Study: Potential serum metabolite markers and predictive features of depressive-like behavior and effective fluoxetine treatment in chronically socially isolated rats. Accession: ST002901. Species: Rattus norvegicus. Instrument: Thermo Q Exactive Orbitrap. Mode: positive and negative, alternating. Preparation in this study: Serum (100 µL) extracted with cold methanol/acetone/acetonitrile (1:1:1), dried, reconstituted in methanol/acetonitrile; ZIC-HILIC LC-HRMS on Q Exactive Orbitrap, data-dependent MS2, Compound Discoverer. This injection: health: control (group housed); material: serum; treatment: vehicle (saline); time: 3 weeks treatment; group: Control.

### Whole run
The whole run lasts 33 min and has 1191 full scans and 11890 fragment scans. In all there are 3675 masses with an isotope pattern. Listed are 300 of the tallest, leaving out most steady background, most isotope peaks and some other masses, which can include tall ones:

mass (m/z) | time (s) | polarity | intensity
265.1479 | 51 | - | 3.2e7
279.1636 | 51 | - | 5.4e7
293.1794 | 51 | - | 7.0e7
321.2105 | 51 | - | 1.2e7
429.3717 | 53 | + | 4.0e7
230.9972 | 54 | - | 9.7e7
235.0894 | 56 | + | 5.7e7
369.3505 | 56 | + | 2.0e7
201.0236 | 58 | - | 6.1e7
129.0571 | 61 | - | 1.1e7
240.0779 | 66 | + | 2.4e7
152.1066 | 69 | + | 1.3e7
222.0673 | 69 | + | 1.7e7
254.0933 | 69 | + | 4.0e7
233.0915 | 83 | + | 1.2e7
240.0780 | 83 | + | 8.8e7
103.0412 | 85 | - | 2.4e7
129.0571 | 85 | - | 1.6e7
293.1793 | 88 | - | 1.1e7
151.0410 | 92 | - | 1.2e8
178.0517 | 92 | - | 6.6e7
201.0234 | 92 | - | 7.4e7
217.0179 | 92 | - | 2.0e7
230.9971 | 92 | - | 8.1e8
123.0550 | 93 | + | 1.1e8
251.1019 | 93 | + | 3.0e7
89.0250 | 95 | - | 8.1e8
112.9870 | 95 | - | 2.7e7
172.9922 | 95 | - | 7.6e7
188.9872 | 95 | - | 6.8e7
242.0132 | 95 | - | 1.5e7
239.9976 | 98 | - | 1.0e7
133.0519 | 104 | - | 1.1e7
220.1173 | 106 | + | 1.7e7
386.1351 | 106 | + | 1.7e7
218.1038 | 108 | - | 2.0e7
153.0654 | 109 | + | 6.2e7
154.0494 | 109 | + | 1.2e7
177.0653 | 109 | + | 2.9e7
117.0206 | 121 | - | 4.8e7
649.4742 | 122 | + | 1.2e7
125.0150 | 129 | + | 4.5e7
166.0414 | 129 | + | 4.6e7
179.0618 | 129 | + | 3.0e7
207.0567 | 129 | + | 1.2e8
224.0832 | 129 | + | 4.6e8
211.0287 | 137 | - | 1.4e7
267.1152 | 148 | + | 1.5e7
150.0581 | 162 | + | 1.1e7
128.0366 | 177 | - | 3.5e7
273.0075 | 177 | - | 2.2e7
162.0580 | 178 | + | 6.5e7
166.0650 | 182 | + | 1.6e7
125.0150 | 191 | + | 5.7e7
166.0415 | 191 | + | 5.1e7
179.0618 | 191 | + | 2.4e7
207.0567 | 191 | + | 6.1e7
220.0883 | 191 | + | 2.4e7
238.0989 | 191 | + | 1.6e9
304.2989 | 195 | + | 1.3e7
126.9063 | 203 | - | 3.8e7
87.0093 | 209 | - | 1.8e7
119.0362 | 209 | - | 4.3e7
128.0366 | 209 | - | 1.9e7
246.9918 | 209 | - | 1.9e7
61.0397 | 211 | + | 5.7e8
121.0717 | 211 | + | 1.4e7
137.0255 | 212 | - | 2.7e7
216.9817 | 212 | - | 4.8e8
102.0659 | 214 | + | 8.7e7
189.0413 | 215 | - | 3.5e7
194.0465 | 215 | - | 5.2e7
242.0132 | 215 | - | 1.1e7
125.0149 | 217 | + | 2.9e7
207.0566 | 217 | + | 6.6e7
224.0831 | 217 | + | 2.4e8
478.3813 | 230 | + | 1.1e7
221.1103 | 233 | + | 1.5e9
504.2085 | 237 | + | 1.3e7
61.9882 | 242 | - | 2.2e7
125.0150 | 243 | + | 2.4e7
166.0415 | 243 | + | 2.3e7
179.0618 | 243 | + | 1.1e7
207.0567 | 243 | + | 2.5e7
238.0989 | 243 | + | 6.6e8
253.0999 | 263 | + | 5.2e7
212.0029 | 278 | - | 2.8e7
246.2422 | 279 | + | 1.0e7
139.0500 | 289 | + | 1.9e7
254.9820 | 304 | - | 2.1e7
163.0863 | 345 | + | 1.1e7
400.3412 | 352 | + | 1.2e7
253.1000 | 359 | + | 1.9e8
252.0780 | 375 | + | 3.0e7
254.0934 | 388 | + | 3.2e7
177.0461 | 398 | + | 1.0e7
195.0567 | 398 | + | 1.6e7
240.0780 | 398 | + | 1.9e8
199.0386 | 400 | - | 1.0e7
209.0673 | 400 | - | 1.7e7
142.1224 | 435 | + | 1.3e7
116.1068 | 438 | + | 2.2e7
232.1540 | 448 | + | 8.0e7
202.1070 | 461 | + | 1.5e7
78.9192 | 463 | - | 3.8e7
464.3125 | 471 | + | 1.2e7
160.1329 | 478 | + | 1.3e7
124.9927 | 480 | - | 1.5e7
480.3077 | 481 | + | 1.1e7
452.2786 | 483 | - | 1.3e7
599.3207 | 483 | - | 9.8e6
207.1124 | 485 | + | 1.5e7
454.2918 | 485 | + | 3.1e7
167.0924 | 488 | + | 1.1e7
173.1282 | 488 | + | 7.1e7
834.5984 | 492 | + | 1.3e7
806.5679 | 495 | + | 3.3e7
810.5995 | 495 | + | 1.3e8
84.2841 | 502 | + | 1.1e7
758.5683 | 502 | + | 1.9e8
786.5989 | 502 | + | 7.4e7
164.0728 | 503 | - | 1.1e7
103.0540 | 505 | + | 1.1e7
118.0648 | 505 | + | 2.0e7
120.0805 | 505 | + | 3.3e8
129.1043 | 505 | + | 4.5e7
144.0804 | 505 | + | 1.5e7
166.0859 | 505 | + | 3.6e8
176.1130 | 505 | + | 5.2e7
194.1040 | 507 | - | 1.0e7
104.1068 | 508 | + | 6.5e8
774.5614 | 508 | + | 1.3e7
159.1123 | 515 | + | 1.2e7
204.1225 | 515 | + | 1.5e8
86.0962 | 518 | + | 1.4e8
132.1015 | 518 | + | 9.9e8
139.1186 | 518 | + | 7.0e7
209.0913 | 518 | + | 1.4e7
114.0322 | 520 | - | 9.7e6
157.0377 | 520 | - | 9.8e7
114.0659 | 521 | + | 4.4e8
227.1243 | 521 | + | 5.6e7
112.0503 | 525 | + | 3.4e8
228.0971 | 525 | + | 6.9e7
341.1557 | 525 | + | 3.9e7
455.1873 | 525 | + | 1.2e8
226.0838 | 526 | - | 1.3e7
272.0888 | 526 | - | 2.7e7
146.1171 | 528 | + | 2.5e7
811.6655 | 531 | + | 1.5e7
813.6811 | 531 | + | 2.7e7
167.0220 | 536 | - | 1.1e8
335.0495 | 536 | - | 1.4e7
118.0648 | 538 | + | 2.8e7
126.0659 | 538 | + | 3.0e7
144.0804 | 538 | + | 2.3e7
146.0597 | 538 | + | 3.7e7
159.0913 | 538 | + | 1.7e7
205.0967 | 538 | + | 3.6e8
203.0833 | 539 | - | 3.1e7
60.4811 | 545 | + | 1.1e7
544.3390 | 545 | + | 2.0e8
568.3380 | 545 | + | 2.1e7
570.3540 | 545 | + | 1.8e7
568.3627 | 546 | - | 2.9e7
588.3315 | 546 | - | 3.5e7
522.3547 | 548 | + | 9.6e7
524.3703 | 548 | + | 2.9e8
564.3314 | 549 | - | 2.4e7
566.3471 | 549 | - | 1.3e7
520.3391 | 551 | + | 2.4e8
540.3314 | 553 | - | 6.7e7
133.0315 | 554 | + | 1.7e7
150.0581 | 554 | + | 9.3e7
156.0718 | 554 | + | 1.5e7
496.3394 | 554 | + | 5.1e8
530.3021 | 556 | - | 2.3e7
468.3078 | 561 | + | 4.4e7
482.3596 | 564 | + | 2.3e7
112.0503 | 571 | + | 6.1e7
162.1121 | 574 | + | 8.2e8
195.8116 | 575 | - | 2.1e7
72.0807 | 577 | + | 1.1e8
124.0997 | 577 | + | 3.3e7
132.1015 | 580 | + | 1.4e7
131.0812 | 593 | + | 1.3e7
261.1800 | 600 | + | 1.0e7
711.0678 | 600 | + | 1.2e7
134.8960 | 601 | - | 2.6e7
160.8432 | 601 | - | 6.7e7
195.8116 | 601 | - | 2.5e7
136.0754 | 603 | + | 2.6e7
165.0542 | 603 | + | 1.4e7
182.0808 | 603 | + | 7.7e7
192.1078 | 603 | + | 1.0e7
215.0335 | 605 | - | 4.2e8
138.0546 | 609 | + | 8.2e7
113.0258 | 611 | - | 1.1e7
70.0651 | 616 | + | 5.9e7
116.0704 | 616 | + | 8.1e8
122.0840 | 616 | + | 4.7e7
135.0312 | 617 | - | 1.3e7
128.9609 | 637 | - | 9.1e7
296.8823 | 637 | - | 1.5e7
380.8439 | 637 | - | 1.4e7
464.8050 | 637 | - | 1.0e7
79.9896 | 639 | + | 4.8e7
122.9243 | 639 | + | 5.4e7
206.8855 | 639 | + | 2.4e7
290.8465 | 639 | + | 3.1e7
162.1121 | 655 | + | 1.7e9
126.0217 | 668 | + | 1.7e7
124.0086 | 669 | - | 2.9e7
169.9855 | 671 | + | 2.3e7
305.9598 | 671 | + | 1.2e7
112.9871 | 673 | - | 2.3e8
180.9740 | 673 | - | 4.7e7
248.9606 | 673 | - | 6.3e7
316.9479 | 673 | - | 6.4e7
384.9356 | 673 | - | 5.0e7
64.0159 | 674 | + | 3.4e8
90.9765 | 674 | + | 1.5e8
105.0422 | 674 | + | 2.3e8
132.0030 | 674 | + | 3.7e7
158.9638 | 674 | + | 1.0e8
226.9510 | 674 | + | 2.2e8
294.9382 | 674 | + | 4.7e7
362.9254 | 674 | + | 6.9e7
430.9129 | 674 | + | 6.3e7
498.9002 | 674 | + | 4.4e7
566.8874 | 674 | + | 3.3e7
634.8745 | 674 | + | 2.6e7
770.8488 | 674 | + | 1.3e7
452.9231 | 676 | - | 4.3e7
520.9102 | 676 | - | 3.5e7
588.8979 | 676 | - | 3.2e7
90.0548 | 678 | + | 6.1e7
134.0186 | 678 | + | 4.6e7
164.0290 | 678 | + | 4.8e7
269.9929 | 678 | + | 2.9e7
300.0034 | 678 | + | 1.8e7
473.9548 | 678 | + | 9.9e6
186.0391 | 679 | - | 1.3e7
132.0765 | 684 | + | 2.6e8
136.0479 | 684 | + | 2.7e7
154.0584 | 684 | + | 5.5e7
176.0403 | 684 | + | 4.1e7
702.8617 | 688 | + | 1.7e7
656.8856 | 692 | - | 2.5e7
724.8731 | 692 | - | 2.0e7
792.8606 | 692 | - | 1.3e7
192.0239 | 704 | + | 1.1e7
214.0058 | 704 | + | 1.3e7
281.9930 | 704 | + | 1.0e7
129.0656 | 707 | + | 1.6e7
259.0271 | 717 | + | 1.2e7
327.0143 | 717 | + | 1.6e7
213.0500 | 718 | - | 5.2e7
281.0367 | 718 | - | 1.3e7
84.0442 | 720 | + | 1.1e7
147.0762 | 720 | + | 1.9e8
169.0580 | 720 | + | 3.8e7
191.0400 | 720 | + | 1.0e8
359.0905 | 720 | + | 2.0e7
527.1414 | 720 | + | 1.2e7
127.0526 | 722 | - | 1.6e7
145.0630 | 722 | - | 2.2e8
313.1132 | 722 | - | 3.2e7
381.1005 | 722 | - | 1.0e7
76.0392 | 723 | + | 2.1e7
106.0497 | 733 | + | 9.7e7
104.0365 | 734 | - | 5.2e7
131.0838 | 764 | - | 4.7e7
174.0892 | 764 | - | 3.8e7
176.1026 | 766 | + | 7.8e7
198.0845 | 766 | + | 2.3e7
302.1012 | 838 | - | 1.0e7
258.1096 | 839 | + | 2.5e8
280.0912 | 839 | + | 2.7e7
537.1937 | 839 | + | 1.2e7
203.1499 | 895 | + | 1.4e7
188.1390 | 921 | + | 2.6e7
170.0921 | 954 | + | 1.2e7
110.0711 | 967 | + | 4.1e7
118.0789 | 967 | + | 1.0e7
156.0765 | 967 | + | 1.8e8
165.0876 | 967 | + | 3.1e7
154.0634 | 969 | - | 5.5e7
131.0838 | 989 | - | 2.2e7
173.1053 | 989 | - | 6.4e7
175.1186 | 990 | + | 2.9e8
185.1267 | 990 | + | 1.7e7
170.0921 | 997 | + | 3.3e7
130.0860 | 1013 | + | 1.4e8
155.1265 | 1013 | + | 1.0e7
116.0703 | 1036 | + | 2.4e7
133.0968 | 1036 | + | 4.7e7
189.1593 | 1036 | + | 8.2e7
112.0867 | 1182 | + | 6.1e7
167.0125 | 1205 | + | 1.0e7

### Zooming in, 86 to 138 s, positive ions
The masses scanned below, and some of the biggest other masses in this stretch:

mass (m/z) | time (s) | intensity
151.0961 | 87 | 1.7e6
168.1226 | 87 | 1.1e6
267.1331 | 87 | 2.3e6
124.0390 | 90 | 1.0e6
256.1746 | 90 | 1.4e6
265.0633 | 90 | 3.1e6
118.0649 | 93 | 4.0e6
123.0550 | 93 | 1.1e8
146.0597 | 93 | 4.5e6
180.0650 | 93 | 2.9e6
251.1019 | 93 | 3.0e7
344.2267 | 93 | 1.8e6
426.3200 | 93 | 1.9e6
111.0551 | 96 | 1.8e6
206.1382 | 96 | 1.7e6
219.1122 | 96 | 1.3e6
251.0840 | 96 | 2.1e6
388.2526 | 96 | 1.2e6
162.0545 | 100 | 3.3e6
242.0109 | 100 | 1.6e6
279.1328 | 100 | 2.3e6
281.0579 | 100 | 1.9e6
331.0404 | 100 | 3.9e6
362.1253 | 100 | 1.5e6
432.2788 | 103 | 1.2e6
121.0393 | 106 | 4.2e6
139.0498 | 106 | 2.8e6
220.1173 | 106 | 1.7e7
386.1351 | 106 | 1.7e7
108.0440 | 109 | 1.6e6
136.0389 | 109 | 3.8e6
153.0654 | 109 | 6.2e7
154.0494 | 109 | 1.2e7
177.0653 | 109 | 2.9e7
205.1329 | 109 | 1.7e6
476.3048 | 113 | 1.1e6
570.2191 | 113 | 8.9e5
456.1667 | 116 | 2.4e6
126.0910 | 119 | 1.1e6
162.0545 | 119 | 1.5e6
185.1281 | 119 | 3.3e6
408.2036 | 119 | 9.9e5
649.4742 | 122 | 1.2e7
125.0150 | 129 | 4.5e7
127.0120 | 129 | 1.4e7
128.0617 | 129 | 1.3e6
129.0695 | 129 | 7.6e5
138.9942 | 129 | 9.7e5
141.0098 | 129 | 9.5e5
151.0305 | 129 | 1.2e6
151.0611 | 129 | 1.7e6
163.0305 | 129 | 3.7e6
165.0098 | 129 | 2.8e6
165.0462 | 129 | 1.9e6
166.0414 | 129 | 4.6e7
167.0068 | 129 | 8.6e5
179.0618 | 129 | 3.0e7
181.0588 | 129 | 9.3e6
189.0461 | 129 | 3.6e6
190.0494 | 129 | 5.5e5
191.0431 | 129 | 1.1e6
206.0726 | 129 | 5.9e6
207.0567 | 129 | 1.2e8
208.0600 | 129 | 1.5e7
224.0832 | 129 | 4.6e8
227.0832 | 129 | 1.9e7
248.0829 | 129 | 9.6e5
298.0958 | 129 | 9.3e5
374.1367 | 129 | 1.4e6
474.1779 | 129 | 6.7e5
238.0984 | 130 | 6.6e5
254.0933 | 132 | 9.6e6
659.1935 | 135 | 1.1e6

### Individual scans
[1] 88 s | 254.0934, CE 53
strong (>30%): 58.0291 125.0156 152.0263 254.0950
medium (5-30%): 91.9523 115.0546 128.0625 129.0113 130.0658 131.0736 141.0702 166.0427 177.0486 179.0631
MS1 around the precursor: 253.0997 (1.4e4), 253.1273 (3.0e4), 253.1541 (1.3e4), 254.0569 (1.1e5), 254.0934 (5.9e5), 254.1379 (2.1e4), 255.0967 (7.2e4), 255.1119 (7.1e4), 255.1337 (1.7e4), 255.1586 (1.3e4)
Ion C13H17ClNO2+, likely [M+H]+ of C13H16ClNO2; structure open. Confidence 0.92.
Structure candidates for C13H16ClNO2 [M+H]+, most likely first:
  Cyclohexanone, 2-(2-chlorophenyl)-6-hydroxy-2-(methylamino), CNC1(c2ccccc2Cl)CCCC(O)C1=O (12%)
  something else (88%)
Peak formulas, by exact mass:
  58.0291 = C2H4NO+ (loss of C11H13ClO)
  115.0546 = C9H7+ (loss of C4H10ClNO2)
  125.0156 = C7H6Cl+ (loss of C6H11NO2)
  128.0625 = C10H8+•
  129.0113 = C6H6ClO+ (loss of C7H11NO)
  130.0658 = C9H8N+ (loss of C4H9ClO2)
  131.0736 = C9H9N+•
  141.0702 = C11H9+
  152.0263 = C8H7ClN+ (loss of C5H10O2)
  166.0427 = C9H9ClN+ (loss of C4H8O2)
  179.0631 = C11H12Cl+ (loss of C2H5NO2)
  254.0950 = C13H17ClNO2+ (precursor)

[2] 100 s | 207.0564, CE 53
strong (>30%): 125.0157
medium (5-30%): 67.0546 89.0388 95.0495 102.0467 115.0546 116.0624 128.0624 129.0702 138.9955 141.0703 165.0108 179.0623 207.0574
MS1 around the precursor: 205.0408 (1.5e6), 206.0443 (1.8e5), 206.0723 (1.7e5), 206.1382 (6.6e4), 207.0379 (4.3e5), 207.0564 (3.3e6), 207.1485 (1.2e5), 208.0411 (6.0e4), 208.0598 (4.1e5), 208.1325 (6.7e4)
Composition C12H12ClO+; not identified further. Confidence 0.99.
Structure candidates for C12H13ClO2 [M+H-H2O]+, most likely first:
  2-(2-chlorophenyl)-2-hydroxycyclohexan-1-one, O=C1CCCCC1(O)c1ccccc1Cl (15%)
  something else (85%)
Peak formulas, by exact mass:
  67.0546 = C5H7+ (loss of C7H5ClO)
  89.0388 = C7H5+ (loss of C5H7ClO)
  95.0495 = C6H7O+ (loss of C6H5Cl)
  115.0546 = C9H7+ (loss of C3H5ClO)
  116.0624 = C9H8+•
  125.0157 = C7H6Cl+ (loss of C5H6O)
  128.0624 = C10H8+•
  129.0702 = C10H9+ (loss of C2H3ClO)
  138.9955 = C7H4ClO+ (loss of C5H8)
  141.0703 = C11H9+ (loss of CH3ClO)
  165.0108 = C9H6ClO+ (loss of C3H6)
  179.0623 = C11H12Cl+ (loss of CO)
  207.0574 = C12H12ClO+ (precursor)

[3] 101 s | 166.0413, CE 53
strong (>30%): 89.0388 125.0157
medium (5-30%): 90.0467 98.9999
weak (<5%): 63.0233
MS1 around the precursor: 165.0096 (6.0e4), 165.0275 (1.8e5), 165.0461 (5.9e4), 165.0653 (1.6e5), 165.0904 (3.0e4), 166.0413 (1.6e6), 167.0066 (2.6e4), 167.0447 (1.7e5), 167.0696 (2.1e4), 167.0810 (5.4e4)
Composition C9H9ClN+; not identified further. Confidence 0.99. Likely class: Benzene and substituted derivatives.
Peak formulas, by exact mass:
  63.0233 = C5H3+ (loss of C4H6ClN)
  89.0388 = C7H5+ (loss of C2H4ClN)
  90.0467 = C7H6+•
  98.9999 = C5H4Cl+ (loss of C4H5N)
  125.0157 = C7H6Cl+ (loss of C2H3N)

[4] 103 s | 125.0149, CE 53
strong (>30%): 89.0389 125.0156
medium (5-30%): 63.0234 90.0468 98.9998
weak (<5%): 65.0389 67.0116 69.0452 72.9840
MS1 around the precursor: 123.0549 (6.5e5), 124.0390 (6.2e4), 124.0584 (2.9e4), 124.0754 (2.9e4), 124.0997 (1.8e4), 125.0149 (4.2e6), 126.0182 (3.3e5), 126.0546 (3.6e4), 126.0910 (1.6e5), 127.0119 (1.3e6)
Appears at about the same time as scan 2, which has this ion among its fragments, so it may be a piece formed before the scan. From this scan alone: Composition C7H6Cl+; not identified further. Confidence 0.99.
Peak formulas, by exact mass:
  63.0234 = C5H3+ (loss of C2H3Cl)
  65.0389 = C5H5+ (loss of C2HCl)
  72.9840 = C3H2Cl+ (loss of C4H4)
  89.0389 = C7H5+ (loss of HCl)
  90.0468 = C7H6+•
  98.9998 = C5H4Cl+ (loss of C2H2)
  125.0156 = C7H6Cl+ (precursor)

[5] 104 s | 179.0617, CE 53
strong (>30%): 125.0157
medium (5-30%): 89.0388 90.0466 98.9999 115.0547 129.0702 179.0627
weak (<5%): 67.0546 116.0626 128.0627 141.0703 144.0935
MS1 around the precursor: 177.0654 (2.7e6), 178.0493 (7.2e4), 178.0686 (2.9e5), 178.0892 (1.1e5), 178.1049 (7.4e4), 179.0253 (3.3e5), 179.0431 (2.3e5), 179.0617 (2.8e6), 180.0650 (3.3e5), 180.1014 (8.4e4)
Elutes with scan 2, which has this ion among its fragments, so it may be a piece broken off in the ion source. Going by this scan only: Composition C11H12Cl+; not identified further. Confidence 0.99. Likely class: Benzene and substituted derivatives. May be an in-source fragment.
Peak formulas, by exact mass:
  89.0388 = C7H5+ (loss of C4H7Cl)
  98.9999 = C5H4Cl+ (loss of C6H8)
  115.0547 = C9H7+ (loss of C2H5Cl)
  125.0157 = C7H6Cl+ (loss of C4H6)
  129.0702 = C10H9+ (loss of CH3Cl)
  179.0627 = C11H12Cl+ (precursor)

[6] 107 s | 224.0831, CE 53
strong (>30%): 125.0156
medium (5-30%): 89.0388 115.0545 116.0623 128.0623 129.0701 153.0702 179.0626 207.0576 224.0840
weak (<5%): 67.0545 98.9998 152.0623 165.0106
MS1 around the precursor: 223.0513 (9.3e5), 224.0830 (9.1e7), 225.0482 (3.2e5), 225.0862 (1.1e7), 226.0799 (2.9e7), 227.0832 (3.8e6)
Tentative: Norketamine (C12H14ClNO, [M+H]+), O=C1CCCCC1(N)c1ccccc1Cl, or a close isomer. Belongs to Benzenoids > Benzene and substituted derivatives.
Peak formulas, by exact mass:
  67.0545 = C5H7+ (loss of C7H8ClNO)
  115.0545 = C9H7+ (loss of C3H8ClNO)
  125.0156 = C7H6Cl+ (loss of C5H9NO)
  129.0701 = C10H9+ (loss of C2H6ClNO)
  165.0106 = C9H6ClO+ (loss of C3H9N)
  179.0626 = C11H12Cl+ (loss of CH3NO)
  207.0576 = C12H12ClO+ (loss of NH3)
  224.0840 = C12H15ClNO+ (precursor)

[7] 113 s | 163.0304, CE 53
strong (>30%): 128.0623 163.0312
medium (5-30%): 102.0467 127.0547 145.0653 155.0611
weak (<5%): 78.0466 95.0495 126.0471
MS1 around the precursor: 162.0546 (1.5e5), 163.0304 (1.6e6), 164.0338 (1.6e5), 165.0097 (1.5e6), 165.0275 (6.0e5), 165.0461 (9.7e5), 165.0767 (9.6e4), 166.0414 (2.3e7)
Ion C10H8Cl+, likely [M+H]+ of C10H7Cl; structure open. Confidence 0.98.
Peak formulas, by exact mass:
  127.0547 = C10H7+ (loss of HCl)
  128.0623 = C10H8+•
  163.0312 = C10H8Cl+ (precursor)

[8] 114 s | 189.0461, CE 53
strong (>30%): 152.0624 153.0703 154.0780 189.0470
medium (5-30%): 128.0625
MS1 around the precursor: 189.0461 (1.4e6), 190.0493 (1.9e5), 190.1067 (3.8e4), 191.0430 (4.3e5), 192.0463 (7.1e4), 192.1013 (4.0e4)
Composition C12H10Cl+; not identified further. Confidence 0.99.
Structure candidates, most likely first:
  1-(8-chloronaphthalen-1-yl)ethanol, CC(O)c1cccc2cccc(Cl)c12 as [M+H-H2O]+ (14%)
  Clc1ccc(-c2ccccc2)cc1 as [M+H]+ (5%)
  something else (81%)
Peak formulas, by exact mass:
  153.0703 = C12H9+ (loss of HCl)
  154.0780 = C12H10+•
  189.0470 = C12H10Cl+ (precursor)

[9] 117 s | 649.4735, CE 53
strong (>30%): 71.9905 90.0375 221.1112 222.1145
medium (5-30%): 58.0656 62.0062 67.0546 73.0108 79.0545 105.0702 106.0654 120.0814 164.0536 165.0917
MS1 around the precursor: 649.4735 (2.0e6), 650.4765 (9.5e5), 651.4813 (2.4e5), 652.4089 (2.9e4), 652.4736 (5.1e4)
No confident formula. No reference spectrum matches.

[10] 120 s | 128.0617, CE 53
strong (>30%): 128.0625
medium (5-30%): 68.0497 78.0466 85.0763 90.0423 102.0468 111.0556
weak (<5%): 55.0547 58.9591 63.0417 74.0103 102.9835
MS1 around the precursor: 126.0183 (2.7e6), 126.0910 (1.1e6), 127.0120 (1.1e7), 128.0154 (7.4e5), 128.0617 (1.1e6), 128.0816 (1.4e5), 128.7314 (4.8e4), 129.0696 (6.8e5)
No confident formula. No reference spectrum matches.

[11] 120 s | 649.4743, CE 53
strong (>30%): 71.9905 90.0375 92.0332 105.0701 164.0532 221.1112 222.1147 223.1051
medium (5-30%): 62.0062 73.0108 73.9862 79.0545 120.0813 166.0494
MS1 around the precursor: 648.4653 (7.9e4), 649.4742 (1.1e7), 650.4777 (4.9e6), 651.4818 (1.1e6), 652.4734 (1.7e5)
No confident formula. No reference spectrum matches.

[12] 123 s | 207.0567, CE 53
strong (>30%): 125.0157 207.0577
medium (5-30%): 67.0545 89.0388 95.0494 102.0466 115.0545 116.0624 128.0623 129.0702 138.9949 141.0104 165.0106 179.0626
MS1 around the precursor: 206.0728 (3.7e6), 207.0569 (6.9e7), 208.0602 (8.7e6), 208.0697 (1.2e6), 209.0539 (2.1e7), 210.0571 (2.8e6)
This mass peaks at the same time as that of scan 6, and the two masses fit one molecule, C12H14ClNO, as [M+H]+ there and [M+H-NH3]+ here. That would make the ion C12H12ClO+.
Peak formulas, by exact mass:
  67.0545 = C5H7+ (loss of C7H5ClO)
  89.0388 = C7H5+ (loss of C5H7ClO)
  95.0494 = C6H7O+ (loss of C6H5Cl)
  115.0545 = C9H7+ (loss of C3H5ClO)
  125.0157 = C7H6Cl+ (loss of C5H6O)
  129.0702 = C10H9+ (loss of C2H3ClO)
  138.9949 = C7H4ClO+ (loss of C5H8)
  141.0104 = C7H6ClO+ (loss of C5H6)
  165.0106 = C9H6ClO+ (loss of C3H6)
  179.0626 = C11H12Cl+ (loss of CO)
  207.0577 = C12H12ClO+ (precursor)

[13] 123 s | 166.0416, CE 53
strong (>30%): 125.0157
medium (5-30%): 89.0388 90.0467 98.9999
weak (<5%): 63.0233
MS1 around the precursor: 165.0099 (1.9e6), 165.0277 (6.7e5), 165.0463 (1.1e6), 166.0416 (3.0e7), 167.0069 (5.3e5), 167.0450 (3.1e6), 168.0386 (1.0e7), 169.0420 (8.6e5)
Composition C9H9ClN+; not identified further. Confidence 0.99. Likely class: Benzene and substituted derivatives.
Peak formulas, by exact mass:
  89.0388 = C7H5+ (loss of C2H4ClN)
  90.0467 = C7H6+•
  98.9999 = C5H4Cl+ (loss of C4H5N)
  125.0157 = C7H6Cl+ (loss of C2H3N)

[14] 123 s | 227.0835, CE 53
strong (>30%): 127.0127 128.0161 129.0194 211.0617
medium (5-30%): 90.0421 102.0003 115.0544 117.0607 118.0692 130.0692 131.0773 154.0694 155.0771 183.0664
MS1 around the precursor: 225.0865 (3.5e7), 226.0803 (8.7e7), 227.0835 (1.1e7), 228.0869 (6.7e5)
Probably not a sample metabolite as such: iron adduct ion, FeC9H19N2O+. A better scan would help confirm this. Confidence 0.82.

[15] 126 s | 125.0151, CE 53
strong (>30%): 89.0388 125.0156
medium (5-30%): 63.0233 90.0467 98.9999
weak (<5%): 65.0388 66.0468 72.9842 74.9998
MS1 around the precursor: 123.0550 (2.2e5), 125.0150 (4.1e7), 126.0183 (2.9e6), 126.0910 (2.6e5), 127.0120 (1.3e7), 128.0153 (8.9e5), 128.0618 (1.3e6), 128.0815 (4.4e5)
This mass peaks at the same time as that of scan 6, which has this ion among its fragments, so it may be a piece broken off in the ion source. Going by this scan only: Composition C7H6Cl+; not identified further. Confidence 0.99.
Peak formulas, by exact mass:
  63.0233 = C5H3+ (loss of C2H3Cl)
  65.0388 = C5H5+ (loss of C2HCl)
  72.9842 = C3H2Cl+ (loss of C4H4)
  74.9998 = C3H4Cl+ (loss of C4H2)
  89.0388 = C7H5+ (loss of HCl)
  90.0467 = C7H6+•
  98.9999 = C5H4Cl+ (loss of C2H2)
  125.0156 = C7H6Cl+ (precursor)

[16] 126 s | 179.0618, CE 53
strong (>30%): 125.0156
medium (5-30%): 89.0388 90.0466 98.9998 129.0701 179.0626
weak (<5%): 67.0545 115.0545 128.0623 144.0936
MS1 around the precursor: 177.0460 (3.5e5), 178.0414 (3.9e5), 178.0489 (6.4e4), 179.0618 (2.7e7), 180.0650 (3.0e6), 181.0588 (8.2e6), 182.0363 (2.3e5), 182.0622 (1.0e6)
This mass peaks at the same time as that of scan 6, which has this ion among its fragments, so it may be a piece broken off in the ion source. Going by this scan only: Composition C11H12Cl+; not identified further. Confidence 0.99. Likely class: Benzene and substituted derivatives. May be an in-source fragment.
Peak formulas, by exact mass:
  89.0388 = C7H5+ (loss of C4H7Cl)
  98.9998 = C5H4Cl+ (loss of C6H8)
  115.0545 = C9H7+ (loss of C2H5Cl)
  125.0156 = C7H6Cl+ (loss of C4H6)
  129.0701 = C10H9+ (loss of CH3Cl)
  179.0626 = C11H12Cl+ (precursor)

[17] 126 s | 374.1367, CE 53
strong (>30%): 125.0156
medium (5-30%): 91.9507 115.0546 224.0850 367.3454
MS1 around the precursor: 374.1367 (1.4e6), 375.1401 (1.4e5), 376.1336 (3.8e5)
No confident formula. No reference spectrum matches.

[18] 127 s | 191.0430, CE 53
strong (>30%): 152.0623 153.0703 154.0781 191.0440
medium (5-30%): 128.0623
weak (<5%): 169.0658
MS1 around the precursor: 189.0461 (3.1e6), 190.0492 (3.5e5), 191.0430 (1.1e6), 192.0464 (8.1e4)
Composition C12H10Cl+; not identified further. What was isolated is the M+2 isotope of that ion. Confidence 0.97.

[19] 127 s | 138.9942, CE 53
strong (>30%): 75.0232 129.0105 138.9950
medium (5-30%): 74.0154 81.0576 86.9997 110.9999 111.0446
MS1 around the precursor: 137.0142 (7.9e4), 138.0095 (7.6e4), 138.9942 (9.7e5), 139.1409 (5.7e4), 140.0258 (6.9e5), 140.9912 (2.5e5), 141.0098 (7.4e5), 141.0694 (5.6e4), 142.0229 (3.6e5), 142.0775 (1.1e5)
Best ion formula, uncertain: C7H4ClO+. Confidence 0.87.
Peak formulas, by exact mass:
  110.9999 = C6H4Cl+ (loss of CO)
  138.9950 = C7H4ClO+ (precursor)

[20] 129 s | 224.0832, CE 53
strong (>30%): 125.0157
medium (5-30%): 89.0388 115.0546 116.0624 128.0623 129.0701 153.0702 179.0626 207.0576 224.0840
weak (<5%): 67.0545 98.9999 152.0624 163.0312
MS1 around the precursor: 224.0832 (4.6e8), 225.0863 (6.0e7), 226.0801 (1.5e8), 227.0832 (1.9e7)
Tentative: Norketamine (C12H14ClNO, [M+H]+), NC1(c2ccccc2Cl)CCCCC1=O, or a close isomer. Class: Benzene and substituted derivatives.
Peak formulas, by exact mass:
  67.0545 = C5H7+ (loss of C7H8ClNO)
  115.0546 = C9H7+ (loss of C3H8ClNO)
  125.0157 = C7H6Cl+ (loss of C5H9NO)
  129.0701 = C10H9+ (loss of C2H6ClNO)
  163.0312 = C10H8Cl+ (loss of C2H7NO)
  179.0626 = C11H12Cl+ (loss of CH3NO)
  207.0576 = C12H12ClO+ (loss of NH3)
  224.0840 = C12H15ClNO+ (precursor)

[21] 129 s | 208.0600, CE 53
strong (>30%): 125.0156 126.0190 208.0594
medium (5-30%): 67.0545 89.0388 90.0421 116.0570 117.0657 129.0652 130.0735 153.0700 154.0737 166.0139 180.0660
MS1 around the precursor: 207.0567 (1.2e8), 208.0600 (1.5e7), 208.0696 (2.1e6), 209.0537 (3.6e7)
Composition C12H12ClO+; not identified further. What was isolated is the M+1 isotope of that ion.

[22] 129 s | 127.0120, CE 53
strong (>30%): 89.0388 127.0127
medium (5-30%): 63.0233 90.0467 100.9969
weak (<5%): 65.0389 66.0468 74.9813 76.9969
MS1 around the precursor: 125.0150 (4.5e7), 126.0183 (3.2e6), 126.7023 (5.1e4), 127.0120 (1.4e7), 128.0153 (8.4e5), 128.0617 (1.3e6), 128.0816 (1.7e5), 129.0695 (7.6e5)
Composition C7H6Cl+; not identified further. What was isolated is the M+2 isotope of that ion. Confidence 0.97.

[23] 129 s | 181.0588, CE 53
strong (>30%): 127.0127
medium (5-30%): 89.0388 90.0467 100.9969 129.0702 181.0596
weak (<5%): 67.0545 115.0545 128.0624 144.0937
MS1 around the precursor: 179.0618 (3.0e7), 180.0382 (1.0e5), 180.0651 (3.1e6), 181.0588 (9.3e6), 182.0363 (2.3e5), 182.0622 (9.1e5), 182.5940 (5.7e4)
Composition C11H12Cl+; not identified further. What was isolated is the M+2 isotope of that ion.

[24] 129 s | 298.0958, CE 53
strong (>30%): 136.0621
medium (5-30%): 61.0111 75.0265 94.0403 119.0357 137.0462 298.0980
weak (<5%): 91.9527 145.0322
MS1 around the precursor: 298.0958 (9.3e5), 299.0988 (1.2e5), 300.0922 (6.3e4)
Neutral formula C11H15N5O3S ([M+H]+); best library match 5'-methylthioadenosine, SMILES CSCC1OC(n2cnc3c(N)ncnc32)C(O)C1O. (Nucleosides, nucleotides, and analogues / 5-deoxyribonucleosides).
Peak formulas, by exact mass:
  61.0111 = C2H5S+
  75.0265 = C3H7S+
  94.0403 = C4H4N3+
  119.0357 = C5H3N4+ (loss of C6H13NO3S)
  136.0621 = C5H6N5+ protonated adenine
  137.0462 = C5H5N4O+ (loss of C6H11NO2S)
  298.0980 = C11H16N5O3S+ (precursor)

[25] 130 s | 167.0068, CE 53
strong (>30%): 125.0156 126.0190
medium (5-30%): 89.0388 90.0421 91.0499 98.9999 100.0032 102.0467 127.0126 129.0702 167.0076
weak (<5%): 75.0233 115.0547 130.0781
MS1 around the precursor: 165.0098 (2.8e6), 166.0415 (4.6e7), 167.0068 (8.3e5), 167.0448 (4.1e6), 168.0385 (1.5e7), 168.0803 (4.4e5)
No confident formula. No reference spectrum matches. The spectrum may be mixed.

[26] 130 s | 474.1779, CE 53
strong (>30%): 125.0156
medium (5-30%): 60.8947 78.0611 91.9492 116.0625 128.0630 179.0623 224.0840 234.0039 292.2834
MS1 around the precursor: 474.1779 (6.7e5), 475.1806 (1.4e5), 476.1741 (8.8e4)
Formula candidates: C24H29ClN3O5+ 0.12. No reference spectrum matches.

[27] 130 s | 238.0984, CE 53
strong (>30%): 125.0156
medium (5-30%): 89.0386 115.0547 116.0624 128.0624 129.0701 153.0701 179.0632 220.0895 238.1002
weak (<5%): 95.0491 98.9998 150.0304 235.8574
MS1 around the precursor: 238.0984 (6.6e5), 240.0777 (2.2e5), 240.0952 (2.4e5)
Likely Ketamine, CNC1(c2ccccc2Cl)CCCCC1=O (C13H16ClNO, [M+H]+). Confidence 0.83. Likely class: Benzene and substituted derivatives.
Structure candidates for C13H16ClNO [M+H]+, most likely first:
  Ketamine, CNC1(c2ccccc2Cl)CCCCC1=O (83%)
  1-(2-chlorophenyl)-2-methyliminocyclohexan-1-ol, CN=C1CCCCC1(O)c1ccccc1Cl (4%)
  something else (13%)
Peak formulas, by exact mass:
  89.0386 = C7H5+ (loss of C6H12ClNO)
  98.9998 = C5H4Cl+ (loss of C8H13NO)
  115.0547 = C9H7+ (loss of C4H10ClNO)
  125.0156 = C7H6Cl+ chlorobenzyl
  128.0624 = C10H8+•
  129.0701 = C10H9+ (loss of C3H8ClNO)
  179.0632 = C11H12Cl+ (loss of C2H5NO)
  220.0895 = C13H15ClN+ (loss of H2O)
  238.1002 = C13H17ClNO+ (precursor)

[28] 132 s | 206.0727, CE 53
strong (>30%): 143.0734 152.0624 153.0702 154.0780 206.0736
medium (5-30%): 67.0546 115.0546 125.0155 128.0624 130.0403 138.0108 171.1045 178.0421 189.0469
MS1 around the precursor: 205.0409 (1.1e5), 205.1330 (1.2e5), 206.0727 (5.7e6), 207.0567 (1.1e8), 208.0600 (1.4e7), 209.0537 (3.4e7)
This mass peaks at the same time as that of scan 6, and the two masses fit one molecule, C12H14ClNO, as [M+H]+ there and [M+H-H2O]+ here. That would make the ion C12H13ClN+.
Peak formulas, by exact mass:
  67.0546 = C5H7+ (loss of C7H6ClN)
  115.0546 = C9H7+ (loss of C3H6ClN)
  125.0155 = C7H6Cl+ (loss of C5H7N)
  128.0624 = C10H8+•
  138.0108 = C7H5ClN+ (loss of C5H8)
  143.0734 = C10H9N+•
  154.0780 = C12H10+•
  178.0421 = C10H9ClN+ (loss of C2H4)
  189.0469 = C12H10Cl+ (loss of NH3)
  206.0736 = C12H13ClN+ (precursor)

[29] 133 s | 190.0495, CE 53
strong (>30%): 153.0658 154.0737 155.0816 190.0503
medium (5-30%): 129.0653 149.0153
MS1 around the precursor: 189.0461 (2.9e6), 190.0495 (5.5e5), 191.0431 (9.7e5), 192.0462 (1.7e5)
Composition C12H10Cl+; not identified further. What was isolated is the M+1 isotope of that ion.

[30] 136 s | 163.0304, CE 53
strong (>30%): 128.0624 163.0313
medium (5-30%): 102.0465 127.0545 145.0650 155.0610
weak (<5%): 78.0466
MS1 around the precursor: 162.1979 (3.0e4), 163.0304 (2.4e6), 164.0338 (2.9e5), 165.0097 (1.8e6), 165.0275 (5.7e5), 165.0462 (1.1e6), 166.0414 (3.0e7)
Ion C10H8Cl+, likely [M+H]+ of C10H7Cl; structure open. Confidence 0.98.
Peak formulas, by exact mass:
  127.0545 = C10H7+ (loss of HCl)
  128.0624 = C10H8+•
  163.0313 = C10H8Cl+ (precursor)

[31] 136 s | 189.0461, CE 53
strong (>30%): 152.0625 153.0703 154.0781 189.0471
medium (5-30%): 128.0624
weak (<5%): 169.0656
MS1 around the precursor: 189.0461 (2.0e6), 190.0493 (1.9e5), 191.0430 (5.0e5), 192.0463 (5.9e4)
Composition C12H10Cl+; not identified further. Confidence 0.99.
Structure candidates, most likely first:
  1-(8-chloronaphthalen-1-yl)ethanol, CC(O)c1cccc2cccc(Cl)c12 as [M+H-H2O]+ (14%)
  Clc1ccc(-c2ccccc2)cc1 as [M+H]+ (5%)
  something else (81%)
Peak formulas, by exact mass:
  153.0703 = C12H9+ (loss of HCl)
  154.0781 = C12H10+•
  189.0471 = C12H10Cl+ (precursor)

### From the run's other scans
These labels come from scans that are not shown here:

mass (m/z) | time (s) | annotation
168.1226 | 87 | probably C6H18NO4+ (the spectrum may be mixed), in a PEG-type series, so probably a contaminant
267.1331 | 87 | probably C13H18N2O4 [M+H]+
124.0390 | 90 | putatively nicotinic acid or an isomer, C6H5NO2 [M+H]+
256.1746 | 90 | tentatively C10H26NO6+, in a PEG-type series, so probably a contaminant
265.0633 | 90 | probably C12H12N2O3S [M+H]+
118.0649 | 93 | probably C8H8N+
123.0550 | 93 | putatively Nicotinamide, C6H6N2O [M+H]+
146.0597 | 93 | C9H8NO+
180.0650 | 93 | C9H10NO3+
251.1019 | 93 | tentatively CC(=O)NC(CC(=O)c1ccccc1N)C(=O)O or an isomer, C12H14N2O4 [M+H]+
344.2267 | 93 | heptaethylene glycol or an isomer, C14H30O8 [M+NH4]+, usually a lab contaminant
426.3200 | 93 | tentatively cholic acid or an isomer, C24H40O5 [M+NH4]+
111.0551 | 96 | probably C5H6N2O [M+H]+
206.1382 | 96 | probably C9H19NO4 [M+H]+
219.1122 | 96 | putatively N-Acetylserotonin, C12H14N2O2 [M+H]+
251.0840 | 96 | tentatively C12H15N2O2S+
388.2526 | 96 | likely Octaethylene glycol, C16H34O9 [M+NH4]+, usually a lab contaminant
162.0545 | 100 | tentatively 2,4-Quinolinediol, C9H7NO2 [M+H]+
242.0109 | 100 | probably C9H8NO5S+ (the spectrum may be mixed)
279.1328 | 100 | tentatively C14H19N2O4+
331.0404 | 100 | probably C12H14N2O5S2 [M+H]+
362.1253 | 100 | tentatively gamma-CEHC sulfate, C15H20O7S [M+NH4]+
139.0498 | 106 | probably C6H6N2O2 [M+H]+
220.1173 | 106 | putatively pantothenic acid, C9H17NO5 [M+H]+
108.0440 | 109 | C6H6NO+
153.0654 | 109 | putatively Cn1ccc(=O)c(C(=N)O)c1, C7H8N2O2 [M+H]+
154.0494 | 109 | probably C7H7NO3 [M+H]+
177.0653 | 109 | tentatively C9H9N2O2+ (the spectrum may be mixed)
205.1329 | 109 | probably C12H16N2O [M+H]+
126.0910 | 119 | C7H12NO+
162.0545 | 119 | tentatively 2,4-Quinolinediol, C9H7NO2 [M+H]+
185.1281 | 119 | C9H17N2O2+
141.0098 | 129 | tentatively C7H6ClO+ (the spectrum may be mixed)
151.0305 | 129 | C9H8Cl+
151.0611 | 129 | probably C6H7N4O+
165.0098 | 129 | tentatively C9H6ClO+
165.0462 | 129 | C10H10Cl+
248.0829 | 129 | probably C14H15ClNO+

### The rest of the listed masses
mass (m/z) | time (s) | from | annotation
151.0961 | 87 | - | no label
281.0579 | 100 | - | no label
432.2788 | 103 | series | probably a PEG-type polymer or detergent, in a series 44.026 Da apart in neutral mass
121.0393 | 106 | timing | probably [M+H-H2O]+ of the molecule that gives 139.0498 (C6H6N2O2)
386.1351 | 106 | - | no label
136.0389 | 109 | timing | probably [M+H-H2O]+ of the molecule that gives 154.0494 (C7H7NO3)
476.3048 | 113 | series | probably a PEG-type polymer or detergent, in a series 44.026 Da apart in neutral mass
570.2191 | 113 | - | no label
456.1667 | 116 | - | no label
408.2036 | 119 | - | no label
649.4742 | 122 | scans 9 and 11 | no label
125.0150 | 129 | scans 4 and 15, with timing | C7H6Cl+, probably an in-source fragment of the molecule that gives 224.0832 (tentatively Norketamine or an isomer)
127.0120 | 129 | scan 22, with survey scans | probably an isotope peak of 125.0150
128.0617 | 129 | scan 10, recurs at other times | no label (perhaps background, or a peak's tail)
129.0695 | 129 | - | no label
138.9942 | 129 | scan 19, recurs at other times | tentatively C7H4ClO+ (perhaps background, or a peak's tail)
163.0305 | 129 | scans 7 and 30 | probably C10H7Cl [M+H]+
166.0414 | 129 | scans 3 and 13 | C9H9ClN+
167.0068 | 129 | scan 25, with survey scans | probably an isotope peak of 165.0098
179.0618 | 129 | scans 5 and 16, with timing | C11H12Cl+, probably an in-source fragment of the molecule that gives 224.0832 (tentatively Norketamine or an isomer)
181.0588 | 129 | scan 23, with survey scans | probably an isotope peak of 179.0618
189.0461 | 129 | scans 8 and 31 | C12H10Cl+
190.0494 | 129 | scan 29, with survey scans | probably an isotope peak of 189.0461
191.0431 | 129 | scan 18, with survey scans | probably an isotope peak of 189.0461
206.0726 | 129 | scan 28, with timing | probably [M+H-H2O]+ of the molecule that gives 224.0832 (tentatively Norketamine or an isomer)
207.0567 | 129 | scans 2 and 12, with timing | probably [M+H-NH3]+ of the molecule that gives 224.0832 (tentatively Norketamine or an isomer)
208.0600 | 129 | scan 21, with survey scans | probably an isotope peak of 207.0567
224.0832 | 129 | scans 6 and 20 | tentatively Norketamine or an isomer, C12H14ClNO [M+H]+
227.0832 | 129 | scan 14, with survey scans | probably an isotope peak of 224.0832
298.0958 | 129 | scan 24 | putatively 5'-methylthioadenosine, C11H15N5O3S [M+H]+
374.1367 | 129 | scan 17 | no label
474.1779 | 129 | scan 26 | no label
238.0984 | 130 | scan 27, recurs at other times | likely Ketamine, C13H16ClNO [M+H]+ (perhaps background, or a peak's tail)
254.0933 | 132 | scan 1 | probably C13H16ClNO2 [M+H]+
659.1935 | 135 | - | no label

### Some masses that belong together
- At 106 s, 2 masses probably come from one molecule, C6H6N2O2: 139.0498 [M+H]+ and 121.0393 [M+H-H2O]+.
- At 109 s, 2 masses probably come from one molecule, C7H7NO3: 154.0494 [M+H]+ and 136.0389 [M+H-H2O]+.
- At 129 s, 5 masses probably come from one molecule, tentatively Norketamine or an isomer (C12H14ClNO): 224.0832 [M+H]+, 206.0726 [M+H-H2O]+, 207.0567 [M+H-NH3]+, 125.0150 fragment and 179.0618 fragment.